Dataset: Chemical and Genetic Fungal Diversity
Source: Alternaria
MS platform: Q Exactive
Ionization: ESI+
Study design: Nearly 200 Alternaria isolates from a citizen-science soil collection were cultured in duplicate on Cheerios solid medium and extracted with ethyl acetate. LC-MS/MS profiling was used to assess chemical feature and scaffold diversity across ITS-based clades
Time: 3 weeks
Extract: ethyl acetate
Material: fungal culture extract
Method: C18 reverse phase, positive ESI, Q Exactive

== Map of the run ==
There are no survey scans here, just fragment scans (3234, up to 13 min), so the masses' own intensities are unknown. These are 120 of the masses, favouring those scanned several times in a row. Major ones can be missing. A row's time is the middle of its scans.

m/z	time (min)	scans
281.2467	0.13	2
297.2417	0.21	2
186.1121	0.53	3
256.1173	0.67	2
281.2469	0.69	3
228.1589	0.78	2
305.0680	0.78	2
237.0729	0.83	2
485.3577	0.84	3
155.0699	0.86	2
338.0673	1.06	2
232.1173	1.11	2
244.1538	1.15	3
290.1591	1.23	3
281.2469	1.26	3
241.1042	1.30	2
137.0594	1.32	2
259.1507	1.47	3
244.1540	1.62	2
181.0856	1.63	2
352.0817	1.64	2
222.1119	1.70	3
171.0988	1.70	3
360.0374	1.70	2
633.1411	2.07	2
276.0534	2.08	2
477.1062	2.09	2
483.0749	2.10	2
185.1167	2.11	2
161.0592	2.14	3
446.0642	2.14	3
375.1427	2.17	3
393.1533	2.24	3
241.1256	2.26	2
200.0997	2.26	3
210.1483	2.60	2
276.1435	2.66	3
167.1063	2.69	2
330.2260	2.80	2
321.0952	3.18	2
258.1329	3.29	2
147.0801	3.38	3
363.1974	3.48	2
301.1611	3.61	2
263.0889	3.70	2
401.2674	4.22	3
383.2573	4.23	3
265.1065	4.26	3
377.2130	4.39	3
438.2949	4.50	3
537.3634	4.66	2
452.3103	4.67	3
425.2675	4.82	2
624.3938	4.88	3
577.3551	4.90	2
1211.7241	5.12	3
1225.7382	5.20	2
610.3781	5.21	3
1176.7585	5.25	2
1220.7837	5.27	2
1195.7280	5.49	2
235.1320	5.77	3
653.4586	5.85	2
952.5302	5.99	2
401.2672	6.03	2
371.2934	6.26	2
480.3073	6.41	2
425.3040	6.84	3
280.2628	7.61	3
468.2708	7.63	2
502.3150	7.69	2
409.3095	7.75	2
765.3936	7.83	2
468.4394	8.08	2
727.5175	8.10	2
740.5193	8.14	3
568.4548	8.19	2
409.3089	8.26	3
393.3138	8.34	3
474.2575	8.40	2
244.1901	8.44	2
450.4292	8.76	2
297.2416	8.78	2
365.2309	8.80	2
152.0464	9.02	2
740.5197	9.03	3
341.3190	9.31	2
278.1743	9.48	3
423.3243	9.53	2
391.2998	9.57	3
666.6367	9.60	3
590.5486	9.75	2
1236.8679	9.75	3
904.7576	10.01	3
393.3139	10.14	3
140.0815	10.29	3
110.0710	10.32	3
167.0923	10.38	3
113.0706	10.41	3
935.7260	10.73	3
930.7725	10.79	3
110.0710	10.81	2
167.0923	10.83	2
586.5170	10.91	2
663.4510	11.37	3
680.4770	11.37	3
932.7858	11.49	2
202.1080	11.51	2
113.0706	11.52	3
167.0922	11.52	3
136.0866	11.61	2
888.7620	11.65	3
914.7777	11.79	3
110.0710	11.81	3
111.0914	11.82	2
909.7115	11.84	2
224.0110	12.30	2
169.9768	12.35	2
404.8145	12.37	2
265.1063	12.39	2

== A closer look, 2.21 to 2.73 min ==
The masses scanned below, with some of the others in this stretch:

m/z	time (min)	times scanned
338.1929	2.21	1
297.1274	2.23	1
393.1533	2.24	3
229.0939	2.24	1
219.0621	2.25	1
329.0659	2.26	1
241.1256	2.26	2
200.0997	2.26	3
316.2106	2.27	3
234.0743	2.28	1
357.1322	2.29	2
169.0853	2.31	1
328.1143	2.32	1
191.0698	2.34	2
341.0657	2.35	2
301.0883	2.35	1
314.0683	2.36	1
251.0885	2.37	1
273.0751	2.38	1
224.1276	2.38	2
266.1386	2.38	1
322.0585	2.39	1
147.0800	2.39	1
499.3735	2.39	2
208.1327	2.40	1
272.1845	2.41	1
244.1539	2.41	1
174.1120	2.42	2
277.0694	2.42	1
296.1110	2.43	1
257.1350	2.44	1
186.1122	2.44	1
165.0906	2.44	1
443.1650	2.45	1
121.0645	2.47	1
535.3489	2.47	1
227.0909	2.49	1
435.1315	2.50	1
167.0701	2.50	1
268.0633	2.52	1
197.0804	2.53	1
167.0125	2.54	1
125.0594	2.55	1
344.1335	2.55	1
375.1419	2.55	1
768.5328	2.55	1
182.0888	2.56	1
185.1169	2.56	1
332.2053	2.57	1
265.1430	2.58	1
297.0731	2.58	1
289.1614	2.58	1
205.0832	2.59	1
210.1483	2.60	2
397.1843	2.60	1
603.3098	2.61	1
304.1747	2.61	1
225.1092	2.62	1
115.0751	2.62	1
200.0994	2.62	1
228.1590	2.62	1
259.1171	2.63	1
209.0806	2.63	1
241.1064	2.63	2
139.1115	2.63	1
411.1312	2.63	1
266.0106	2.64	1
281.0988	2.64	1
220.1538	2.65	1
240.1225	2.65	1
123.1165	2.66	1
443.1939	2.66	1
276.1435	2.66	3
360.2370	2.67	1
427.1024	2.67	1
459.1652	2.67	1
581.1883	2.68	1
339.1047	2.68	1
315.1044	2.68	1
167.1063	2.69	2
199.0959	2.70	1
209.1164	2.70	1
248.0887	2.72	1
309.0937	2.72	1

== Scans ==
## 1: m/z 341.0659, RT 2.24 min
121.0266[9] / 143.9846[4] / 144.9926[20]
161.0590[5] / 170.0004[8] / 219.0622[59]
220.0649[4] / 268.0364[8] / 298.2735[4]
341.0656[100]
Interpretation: C13H18NaO7S+; most likely C13H18O7S as [M+Na]+. No structure assigned.
Fragment ions:
- 341.0656: C13H18NaO7S+ (precursor)
- 268.0364: C10H13NaO5S+•
- 219.0622: C10H12NaO4+
- 161.0590: C10H9O2+
- 144.9926: C3H6NaO3S+
- 121.0266: C5H6NaO2+

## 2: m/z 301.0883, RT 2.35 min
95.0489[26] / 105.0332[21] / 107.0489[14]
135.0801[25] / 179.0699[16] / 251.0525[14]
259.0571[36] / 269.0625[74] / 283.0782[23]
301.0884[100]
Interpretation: Losses from the precursor: H2O to 283.0782, CH4O to 269.0625. Low-mass fragments fit 135.0801 C9H11O+, 107.0489 C7H7O+, 95.0489 C6H7O+.

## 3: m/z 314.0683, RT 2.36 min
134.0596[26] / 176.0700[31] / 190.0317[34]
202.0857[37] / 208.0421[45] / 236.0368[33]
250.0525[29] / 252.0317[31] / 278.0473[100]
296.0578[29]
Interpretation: C13H16NO6S+; most likely C13H15NO6S as [M+H]+. No structure assigned.
Fragment ions:
- 296.0578: C13H14NO5S+ loss of H2O
- 278.0473: C13H12NO4S+ loss of 2 H2O
- 252.0317: C11H10NO4S+ loss of C2H6O2
- 250.0525: C12H12NO3S+ loss of CH2O2 + H2O
- 236.0368: C11H10NO3S+ loss of C2H6O3
- 208.0421: C10H10NO2S+
- 202.0857: C12H12NO2+
- 190.0317: C10H8NOS+
- 176.0700: C10H10NO2+
- 134.0596: C8H8NO+

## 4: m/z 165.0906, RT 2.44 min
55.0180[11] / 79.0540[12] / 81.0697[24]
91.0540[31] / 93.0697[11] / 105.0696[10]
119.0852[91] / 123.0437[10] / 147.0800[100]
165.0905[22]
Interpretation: Composition C10H13O2+; not identified further.
Fragment ions:
- 165.0905: C10H13O2+ (precursor)
- 147.0800: C10H11O+ loss of H2O
- 123.0437: C7H7O2+ loss of C3H6
- 119.0852: C9H11+ loss of CH2O2
- 105.0696: C8H9+ loss of C2H4O2
- 93.0697: C7H9+ loss of C3H4O2
- 91.0540: C7H7+ loss of C3H6O2
- 81.0697: C6H9+ loss of C4H4O2
- 79.0540: C6H7+ loss of C4H6O2
- 55.0180: C3H3O+

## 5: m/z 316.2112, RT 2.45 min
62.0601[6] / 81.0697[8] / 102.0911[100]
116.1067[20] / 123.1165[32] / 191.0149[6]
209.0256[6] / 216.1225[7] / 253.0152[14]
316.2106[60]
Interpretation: [M+H]+ of C16H29NO5; a weak lead is COC(=O)CCC(=O)OCCN1C(C)(C)CC(O)CC1(C)C or something close to it.
Candidates for C16H29NO5 [M+H]+, with the chance of each:
- COC(=O)CCC(=O)OCCN1C(C)(C)CC(O)CC1(C)C 0.20
- C=C(CC(=O)OC)OOCCN1C(C)(C)CC(O)CC1(C)C 0.06
- COC(=O)CCC(=O)OCCN1C(C)(C)CCC(O)C1(C)C 0.05
- COC(=O)CCC(=O)OC1CC(C)(C)N(CCO)C(C)(C)C1 (in silico) 0.03
- none of these 0.66
Fragment ions:
- 316.2106: C16H30NO5+ (precursor)
- 216.1225: C10H18NO4+
- 123.1165: C9H15+
- 116.1067: C6H14NO+
- 102.0911: C5H12NO+
- 81.0697: C6H9+
- 62.0601: C2H8NO+

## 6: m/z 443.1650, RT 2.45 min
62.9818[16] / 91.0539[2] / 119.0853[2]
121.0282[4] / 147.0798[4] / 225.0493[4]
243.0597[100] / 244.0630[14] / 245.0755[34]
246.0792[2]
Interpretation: Ranked ion formulas (unconfirmed): C23H28ClN4OS+ 0.62. Top candidate: [M+H]+ of C23H27ClN4OS. Assuming C23H28ClN4OS+: peaks explained: 245.0755 C12H18ClOS+, 243.0597 C12H16ClOS+, 225.0493 C12H14ClS+.

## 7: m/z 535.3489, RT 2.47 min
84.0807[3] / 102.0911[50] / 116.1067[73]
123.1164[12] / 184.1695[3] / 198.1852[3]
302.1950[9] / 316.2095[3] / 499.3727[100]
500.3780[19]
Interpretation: Losses from the precursor: HCl to 499.3727. Low-mass fragments fit 123.1164 C9H15+, 116.1067 C6H14NO+, 102.0911 C5H12NO+.

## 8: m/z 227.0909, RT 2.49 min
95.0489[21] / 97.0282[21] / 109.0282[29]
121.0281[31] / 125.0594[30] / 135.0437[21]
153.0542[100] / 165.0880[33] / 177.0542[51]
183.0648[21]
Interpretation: C11H15O5+; most likely C11H14O5 as [M+H]+. No structure assigned.
Candidates for C11H14O5 [M+H]+, with the chance of each:
- Sarracenin, COC(=O)C1=COC2OC3CC1C2C(C)O3 0.18
- COC(=O)C1=COC(C)C2COC(=O)CC12 0.06
- COC(=O)C1=COC2OC3OC(C)CC2C13 0.04
- none of these 0.72
Fragment ions:
- 183.0648: C9H11O4+ loss of C2H4O
- 177.0542: C10H9O3+
- 153.0542: C8H9O3+ loss of C3H6O2
- 135.0437: C8H7O2+ loss of C3H8O3
- 125.0594: C7H9O2+
- 121.0281: C7H5O2+
- 109.0282: C6H5O2+
- 97.0282: C5H5O2+
- 95.0489: C6H7O+

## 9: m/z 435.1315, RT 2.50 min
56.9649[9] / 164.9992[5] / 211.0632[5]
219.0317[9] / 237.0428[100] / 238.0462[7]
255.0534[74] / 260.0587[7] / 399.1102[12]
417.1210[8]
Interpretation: Losses from the precursor: 2 H2O to 399.1102. Ranked ion formulas (unconfirmed): C19H23N4O6S+ 0.15.

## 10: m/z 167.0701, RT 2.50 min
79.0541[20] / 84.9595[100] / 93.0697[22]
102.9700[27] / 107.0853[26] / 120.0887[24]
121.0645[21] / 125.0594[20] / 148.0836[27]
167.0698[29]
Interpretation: Losses from the precursor: C2H2O to 125.0594, CH2O2 to 121.0645, C2H2O3 to 93.0697. Low-mass fragments fit 125.0594 C7H9O2+, 121.0645 C8H9O+, 107.0853 C8H11+, 93.0697 C7H9+, 79.0541 C6H7+.

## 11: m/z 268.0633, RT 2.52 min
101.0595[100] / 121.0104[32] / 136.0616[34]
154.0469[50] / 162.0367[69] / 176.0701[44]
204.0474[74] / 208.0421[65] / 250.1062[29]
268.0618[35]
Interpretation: Composition C12H14NO4S+; not identified further.
Fragment ions:
- 268.0618: C12H14NO4S+ (precursor)
- 208.0421: C10H10NO2S+ loss of C2H4O2
- 204.0474: C11H10NOS+ loss of CH2O2 + H2O
- 176.0701: C10H10NO2+ loss of C2H4O2S
- 162.0367: C9H8NS+
- 121.0104: C7H5S+
- 101.0595: C5H9O2+

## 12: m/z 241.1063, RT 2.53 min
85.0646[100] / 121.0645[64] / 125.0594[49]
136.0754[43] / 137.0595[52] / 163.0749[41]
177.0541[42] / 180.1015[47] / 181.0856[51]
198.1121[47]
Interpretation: C12H17O5+; most likely C12H16O5 as [M+H]+. No structure assigned.
Fragment ions:
- 181.0856: C10H13O3+ loss of C2H4O2
- 177.0541: C10H9O3+
- 163.0749: C10H11O2+ loss of C2H6O3
- 137.0595: C8H9O2+
- 125.0594: C7H9O2+
- 121.0645: C8H9O+
- 85.0646: C5H9O+

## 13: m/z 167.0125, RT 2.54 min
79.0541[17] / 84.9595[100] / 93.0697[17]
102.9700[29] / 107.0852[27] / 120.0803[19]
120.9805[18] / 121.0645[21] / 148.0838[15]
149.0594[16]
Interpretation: Likely inorganic or metal-containing ion. A better scan would help confirm this.

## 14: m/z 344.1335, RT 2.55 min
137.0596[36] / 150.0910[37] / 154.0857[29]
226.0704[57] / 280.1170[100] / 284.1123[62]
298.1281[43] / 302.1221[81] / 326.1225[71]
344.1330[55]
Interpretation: C15H22NO8+; most likely C15H21NO8 as [M+H]+. No structure assigned.
Fragment ions:
- 344.1330: C15H22NO8+ (precursor)
- 326.1225: C15H20NO7+ loss of H2O
- 302.1221: C13H20NO7+ loss of C2H2O
- 298.1281: C14H20NO6+ loss of CH2O2
- 284.1123: C13H18NO6+ loss of C2H4O2
- 280.1170: C14H18NO5+ loss of CH2O2 + H2O
- 226.0704: C10H12NO5+
- 154.0857: C8H12NO2+
- 150.0910: C9H12NO+
- 137.0596: C8H9O2+

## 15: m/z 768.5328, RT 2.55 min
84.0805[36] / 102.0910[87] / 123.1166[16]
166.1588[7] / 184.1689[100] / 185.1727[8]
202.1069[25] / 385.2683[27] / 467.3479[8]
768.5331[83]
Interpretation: Low-mass fragments fit 166.1588 C11H20N+, 123.1166 C9H15+, 102.0910 C5H12NO+, 84.0805 C5H10N+. Possible markers: 84.0805 (lysine or pipecolate immonium).

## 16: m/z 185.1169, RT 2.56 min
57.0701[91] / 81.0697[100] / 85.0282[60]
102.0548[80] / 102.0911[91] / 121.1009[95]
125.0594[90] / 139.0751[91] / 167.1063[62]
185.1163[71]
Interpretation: Losses from the precursor: H2O to 167.1063, C2H6O to 139.0751, CH2O2 + H2O to 121.1009. Low-mass fragments fit 167.1063 C10H15O2+, 139.0751 C8H11O2+, 125.0594 C7H9O2+, 121.1009 C9H13+, 85.0282 C4H5O2+, 81.0697 C6H9+, 57.0701 C4H9+.

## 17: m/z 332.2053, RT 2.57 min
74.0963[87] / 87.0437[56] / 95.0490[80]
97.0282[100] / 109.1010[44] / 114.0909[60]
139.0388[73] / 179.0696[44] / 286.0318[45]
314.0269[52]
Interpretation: Tentative composition C16H30NO6+. A better scan would help confirm this.
Fragment ions:
- 179.0696: C10H11O3+
- 139.0388: C7H7O3+
- 109.1010: C8H13+
- 97.0282: C5H5O2+
- 95.0490: C6H7O+
- 87.0437: C4H7O2+

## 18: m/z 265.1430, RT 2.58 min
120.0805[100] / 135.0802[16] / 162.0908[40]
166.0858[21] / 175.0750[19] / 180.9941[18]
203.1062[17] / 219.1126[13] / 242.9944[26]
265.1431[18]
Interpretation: Low-mass fragments fit 135.0802 C9H11O+, 120.0805 C8H10N+. Possible markers: 120.0805 (phenylalanine immonium).

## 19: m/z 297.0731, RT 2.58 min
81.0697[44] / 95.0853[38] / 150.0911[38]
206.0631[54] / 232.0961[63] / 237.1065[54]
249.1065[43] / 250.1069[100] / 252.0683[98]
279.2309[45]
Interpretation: Low-mass fragments fit 150.0911 C9H12NO+, 95.0853 C7H11+, 81.0697 C6H9+.

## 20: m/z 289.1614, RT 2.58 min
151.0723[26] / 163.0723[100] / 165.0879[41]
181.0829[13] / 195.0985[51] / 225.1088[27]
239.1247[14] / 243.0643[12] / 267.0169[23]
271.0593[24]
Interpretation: C10H21N6O4+; most likely C10H20N6O4 as [M+H]+. No structure assigned.

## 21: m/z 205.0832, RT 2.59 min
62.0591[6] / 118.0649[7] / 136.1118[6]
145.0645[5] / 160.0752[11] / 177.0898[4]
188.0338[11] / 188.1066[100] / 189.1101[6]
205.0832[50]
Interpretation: Tentative composition C10H14NaO3+. A better scan would help confirm this. Some main peaks are unassigned, so the spectrum may be mixed.

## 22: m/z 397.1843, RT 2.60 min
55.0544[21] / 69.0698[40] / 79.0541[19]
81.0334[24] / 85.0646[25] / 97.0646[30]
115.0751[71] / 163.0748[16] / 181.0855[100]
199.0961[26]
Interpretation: Composition C20H29O8+; not identified further.
Fragment ions:
- 199.0961: C10H15O4+
- 181.0855: C10H13O3+
- 163.0748: C10H11O2+
- 115.0751: C6H11O2+
- 97.0646: C6H9O+
- 85.0646: C5H9O+
- 81.0334: C5H5O+
- 79.0541: C6H7+
- 69.0698: C5H9+
- 55.0544: C4H7+

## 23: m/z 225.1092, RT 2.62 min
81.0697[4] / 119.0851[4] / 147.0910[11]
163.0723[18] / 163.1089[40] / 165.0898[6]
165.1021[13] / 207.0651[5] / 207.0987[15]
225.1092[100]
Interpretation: C10H18NaO4+; most likely C10H18O4 as [M+Na]+. No structure assigned.
Fragment ions:
- 225.1092: C10H18NaO4+ (precursor)
- 207.0987: C10H16NaO3+ loss of H2O
- 165.0898: C10H13O2+
- 163.1089: C9H16NaO+ loss of CH2O3
- 163.0723: C8H12NaO2+ loss of C2H6O2
- 119.0851: C9H11+
- 81.0697: C6H9+

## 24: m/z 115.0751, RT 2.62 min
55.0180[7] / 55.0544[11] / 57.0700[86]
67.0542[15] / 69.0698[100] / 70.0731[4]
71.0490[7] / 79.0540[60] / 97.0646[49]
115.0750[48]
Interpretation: Composition C6H11O2+; not identified further.
Fragment ions:
- 115.0750: C6H11O2+ (precursor)
- 97.0646: C6H9O+ loss of H2O
- 79.0540: C6H7+ loss of 2 H2O
- 71.0490: C4H7O+ loss of C2H4O
- 69.0698: C5H9+ loss of CH2O2
- 67.0542: C5H7+ loss of CH4O2
- 57.0700: C4H9+ loss of C2H2O2
- 55.0544: C4H7+ loss of C2H4O2
- 55.0180: C3H3O+ loss of C3H8O

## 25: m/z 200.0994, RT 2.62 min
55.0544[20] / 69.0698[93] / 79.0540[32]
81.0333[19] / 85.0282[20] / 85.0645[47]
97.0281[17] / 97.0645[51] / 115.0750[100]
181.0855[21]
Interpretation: C10H15O4+; most likely C10H14O4 as [M+H]+. No structure assigned. What was isolated is the M+1 isotope of that ion.

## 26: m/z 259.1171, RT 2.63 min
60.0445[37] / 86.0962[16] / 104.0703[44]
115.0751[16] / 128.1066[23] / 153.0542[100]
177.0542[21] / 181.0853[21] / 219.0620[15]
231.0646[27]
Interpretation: Low-mass fragments fit 153.0542 C8H9O3+, 128.1066 C7H14NO+, 115.0751 C6H11O2+, 104.0703 C4H10NO2+, 86.0962 C5H12N+, 60.0445 C2H6NO+. Possible markers: 86.0962 (leucine or isoleucine immonium).

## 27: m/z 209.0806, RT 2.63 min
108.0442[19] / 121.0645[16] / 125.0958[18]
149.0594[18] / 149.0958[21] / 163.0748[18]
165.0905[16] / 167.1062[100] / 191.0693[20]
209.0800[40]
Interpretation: C11H13O4+; most likely C11H12O4 as [M+H]+. No structure assigned.
Candidates for C11H12O4 [M+H]+, with the chance of each:
- 5-(3,4-Dihydroxybenzyl)-4,5-dihydrofuran-2(3H)-one, O=C1CCC(Cc2ccc(O)c(O)c2)O1 0.14
- none of these 0.86
Fragment ions:
- 209.0800: C11H13O4+ (precursor)
- 191.0693: C11H11O3+ loss of H2O
- 165.0905: C10H13O2+ loss of CO2
- 163.0748: C10H11O2+ loss of CH2O2
- 149.0594: C9H9O2+ loss of C2H4O2
- 125.0958: C8H13O+ loss of C3O3
- 121.0645: C8H9O+ loss of C3H4O3

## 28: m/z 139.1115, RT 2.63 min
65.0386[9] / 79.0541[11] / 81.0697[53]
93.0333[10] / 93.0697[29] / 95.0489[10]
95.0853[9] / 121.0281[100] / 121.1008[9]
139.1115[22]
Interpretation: C9H15O+; most likely C9H14O as [M+H]+. No structure assigned.

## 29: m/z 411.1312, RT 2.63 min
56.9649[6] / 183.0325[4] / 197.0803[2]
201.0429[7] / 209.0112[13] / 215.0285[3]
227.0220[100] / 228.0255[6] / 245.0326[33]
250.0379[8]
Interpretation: No confident match or formula.

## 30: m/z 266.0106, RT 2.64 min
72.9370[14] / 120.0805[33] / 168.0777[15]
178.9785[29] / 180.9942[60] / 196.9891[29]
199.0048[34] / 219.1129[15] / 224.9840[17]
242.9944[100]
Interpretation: Likely iron adduct ion: FeC10H12NO4+.

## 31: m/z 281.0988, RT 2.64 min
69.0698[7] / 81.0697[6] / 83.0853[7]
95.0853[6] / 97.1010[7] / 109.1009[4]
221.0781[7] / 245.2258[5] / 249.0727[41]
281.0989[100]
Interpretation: C12H18NaO6+; most likely C12H18O6 as [M+Na]+. No structure assigned.
Fragment ions:
- 281.0989: C12H18NaO6+ (precursor)
- 249.0727: C11H14NaO5+ loss of CH4O
- 221.0781: C10H14NaO4+ loss of C2H4O2
- 109.1009: C8H13+
- 97.1010: C7H13+
- 95.0853: C7H11+
- 83.0853: C6H11+
- 81.0697: C6H9+
- 69.0698: C5H9+

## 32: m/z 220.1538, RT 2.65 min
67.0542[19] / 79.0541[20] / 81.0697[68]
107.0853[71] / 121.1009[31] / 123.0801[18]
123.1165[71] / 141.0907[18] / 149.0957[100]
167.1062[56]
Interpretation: Appears at about the same time as scan 23, and the two masses fit one molecule, C10H18O4, as [M+Na]+ there and [M+NH4]+ here. So this ion is probably C10H22NO4+.
Fragment ions:
- 167.1062: C10H15O2+ loss of 2 H2O + NH3
- 149.0957: C10H13O+
- 141.0907: C8H13O2+
- 123.1165: C9H15+
- 123.0801: C8H11O+
- 121.1009: C9H13+
- 107.0853: C8H11+
- 81.0697: C6H9+
- 79.0541: C6H7+
- 67.0542: C5H7+

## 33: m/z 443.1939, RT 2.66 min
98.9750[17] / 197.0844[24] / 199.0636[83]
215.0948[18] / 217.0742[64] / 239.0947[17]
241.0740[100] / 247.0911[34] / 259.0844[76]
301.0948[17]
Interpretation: Likely metal adduct ion.

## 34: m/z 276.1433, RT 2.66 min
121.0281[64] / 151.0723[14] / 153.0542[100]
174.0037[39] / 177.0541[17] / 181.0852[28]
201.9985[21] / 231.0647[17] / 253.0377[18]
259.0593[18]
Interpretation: Comes out with scan 31, and the two masses fit one molecule, C12H18O6, as [M+Na]+ there and [M+NH4]+ here. That would make the ion C12H22NO6+.

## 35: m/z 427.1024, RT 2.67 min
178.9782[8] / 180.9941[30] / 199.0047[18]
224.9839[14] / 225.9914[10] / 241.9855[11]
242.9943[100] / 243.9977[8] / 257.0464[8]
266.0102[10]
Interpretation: Likely iron adduct ion: FeC18H27O8+.

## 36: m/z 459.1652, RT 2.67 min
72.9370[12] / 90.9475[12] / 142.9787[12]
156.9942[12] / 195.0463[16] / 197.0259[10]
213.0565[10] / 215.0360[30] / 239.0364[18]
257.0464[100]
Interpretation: Likely iron adduct ion: FeC17H38NO7Cl+.

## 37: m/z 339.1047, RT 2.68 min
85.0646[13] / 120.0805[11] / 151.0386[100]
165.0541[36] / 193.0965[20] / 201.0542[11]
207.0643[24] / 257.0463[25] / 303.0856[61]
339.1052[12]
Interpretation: Low-mass fragments fit 120.0805 C8H10N+, 85.0646 C5H9O+.

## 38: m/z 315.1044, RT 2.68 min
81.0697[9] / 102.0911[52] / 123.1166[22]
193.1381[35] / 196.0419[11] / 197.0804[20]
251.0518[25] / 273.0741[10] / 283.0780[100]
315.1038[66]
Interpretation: Losses from the precursor: CH4O to 283.0780. Low-mass fragments fit 102.0911 C5H12NO+, 81.0697 C6H9+.

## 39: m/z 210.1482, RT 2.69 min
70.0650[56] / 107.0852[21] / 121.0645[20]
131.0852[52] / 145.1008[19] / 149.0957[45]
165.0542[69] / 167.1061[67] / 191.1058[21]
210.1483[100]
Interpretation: Composition C12H20NO2+; not identified further. A better scan would help confirm this.
Fragment ions:
- 210.1483: C12H20NO2+ (precursor)
- 167.1061: C10H15O2+ loss of C2H5N
- 149.0957: C10H13O+ loss of C2H7NO
- 145.1008: C11H13+
- 131.0852: C10H11+
- 121.0645: C8H9O+ loss of C4H11NO
- 107.0852: C8H11+
- 70.0650: C4H8N+

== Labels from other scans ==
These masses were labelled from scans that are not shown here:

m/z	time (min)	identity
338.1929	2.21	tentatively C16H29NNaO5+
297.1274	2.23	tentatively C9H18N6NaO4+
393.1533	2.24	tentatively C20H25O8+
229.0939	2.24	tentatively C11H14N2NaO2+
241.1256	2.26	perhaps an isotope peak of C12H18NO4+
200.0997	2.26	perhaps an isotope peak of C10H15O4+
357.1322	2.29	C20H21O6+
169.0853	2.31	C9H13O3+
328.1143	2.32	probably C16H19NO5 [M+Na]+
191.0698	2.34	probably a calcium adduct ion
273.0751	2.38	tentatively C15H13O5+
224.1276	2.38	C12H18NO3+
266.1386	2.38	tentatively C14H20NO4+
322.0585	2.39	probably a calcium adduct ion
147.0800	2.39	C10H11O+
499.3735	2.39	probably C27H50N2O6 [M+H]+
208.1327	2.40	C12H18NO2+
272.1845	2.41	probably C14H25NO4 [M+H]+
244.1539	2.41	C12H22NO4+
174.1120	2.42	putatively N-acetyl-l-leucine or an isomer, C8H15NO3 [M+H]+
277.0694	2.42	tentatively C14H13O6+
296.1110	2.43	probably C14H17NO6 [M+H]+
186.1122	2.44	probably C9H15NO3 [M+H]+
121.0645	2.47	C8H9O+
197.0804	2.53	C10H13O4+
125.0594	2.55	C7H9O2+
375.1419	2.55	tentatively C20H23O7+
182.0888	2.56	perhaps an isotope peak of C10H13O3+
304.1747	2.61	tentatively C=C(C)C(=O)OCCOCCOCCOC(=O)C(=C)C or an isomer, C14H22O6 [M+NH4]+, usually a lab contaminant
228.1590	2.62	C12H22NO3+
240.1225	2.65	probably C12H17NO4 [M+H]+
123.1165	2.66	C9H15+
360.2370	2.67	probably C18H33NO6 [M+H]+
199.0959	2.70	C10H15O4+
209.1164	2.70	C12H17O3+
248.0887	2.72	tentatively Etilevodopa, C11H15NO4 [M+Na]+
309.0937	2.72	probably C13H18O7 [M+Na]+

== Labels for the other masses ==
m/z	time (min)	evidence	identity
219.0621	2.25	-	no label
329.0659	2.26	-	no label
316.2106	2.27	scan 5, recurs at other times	tentatively COC(=O)CCC(=O)OCCN1C(C)(C)CC(O)CC1(C)C or an isomer, C16H29NO5 [M+H]+, usually a lab contaminant (perhaps background, or a peak's tail)
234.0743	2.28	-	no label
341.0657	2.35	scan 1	probably C13H18O7S [M+Na]+
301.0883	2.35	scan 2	no label
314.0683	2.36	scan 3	probably C13H15NO6S [M+H]+
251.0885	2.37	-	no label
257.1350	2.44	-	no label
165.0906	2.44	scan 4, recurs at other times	C10H13O2+ (perhaps background, or a peak's tail)
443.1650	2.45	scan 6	no label
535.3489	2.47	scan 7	no label
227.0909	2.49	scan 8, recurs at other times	probably C11H14O5 [M+H]+ (perhaps background, or a peak's tail)
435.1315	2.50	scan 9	no label
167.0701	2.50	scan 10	no label
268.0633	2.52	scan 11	C12H14NO4S+
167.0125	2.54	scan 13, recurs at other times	probably an inorganic or metal-containing ion (perhaps background, or a peak's tail)
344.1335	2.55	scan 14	probably C15H21NO8 [M+H]+
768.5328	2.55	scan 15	no label
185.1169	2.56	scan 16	no label
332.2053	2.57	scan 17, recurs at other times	tentatively C16H30NO6+ (perhaps background, or a peak's tail)
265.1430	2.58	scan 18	no label
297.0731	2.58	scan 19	no label
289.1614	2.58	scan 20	probably C10H20N6O4 [M+H]+
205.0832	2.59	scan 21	tentatively C10H14NaO3+ (the spectrum may be mixed)
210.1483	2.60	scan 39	probably C12H20NO2+
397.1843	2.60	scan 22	C20H29O8+
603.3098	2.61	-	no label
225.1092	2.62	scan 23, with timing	probably [M+Na]+ of the molecule that gives 220.1538 (C10H18O4)
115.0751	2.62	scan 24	C6H11O2+
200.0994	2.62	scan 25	perhaps an isotope peak of C10H15O4+
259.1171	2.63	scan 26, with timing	probably [M+H]+ of the molecule that gives 276.1435 (C12H18O6)
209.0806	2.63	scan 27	probably C11H12O4 [M+H]+
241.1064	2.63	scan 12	probably C12H16O5 [M+H]+
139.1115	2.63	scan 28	probably C9H14O [M+H]+
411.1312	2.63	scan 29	no label
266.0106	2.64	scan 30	probably an iron adduct ion
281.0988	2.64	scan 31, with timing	probably [M+Na]+ of the molecule that gives 276.1435 (C12H18O6)
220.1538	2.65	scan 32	probably C10H18O4 [M+NH4]+
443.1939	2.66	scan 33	probably a metal adduct ion
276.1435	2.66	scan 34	probably C12H18O6 [M+NH4]+ (the spectrum may be mixed)
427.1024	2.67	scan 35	probably an iron adduct ion
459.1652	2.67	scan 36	probably an iron adduct ion
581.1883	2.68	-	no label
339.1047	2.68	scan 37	no label
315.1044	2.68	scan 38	no label
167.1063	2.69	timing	probably [M+H-2H2O]+ of the molecule that gives 220.1538 (C10H18O4)

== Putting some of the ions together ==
- At 2.65 min, 3 masses probably come from one molecule, C10H18O4: 220.1538 [M+NH4]+, 225.1092 [M+Na]+ and 167.1063 [M+H-2H2O]+.
- At 2.66 min, 3 masses probably come from one molecule, C12H18O6: 276.1435 [M+NH4]+, 259.1171 [M+H]+ and 281.0988 [M+Na]+.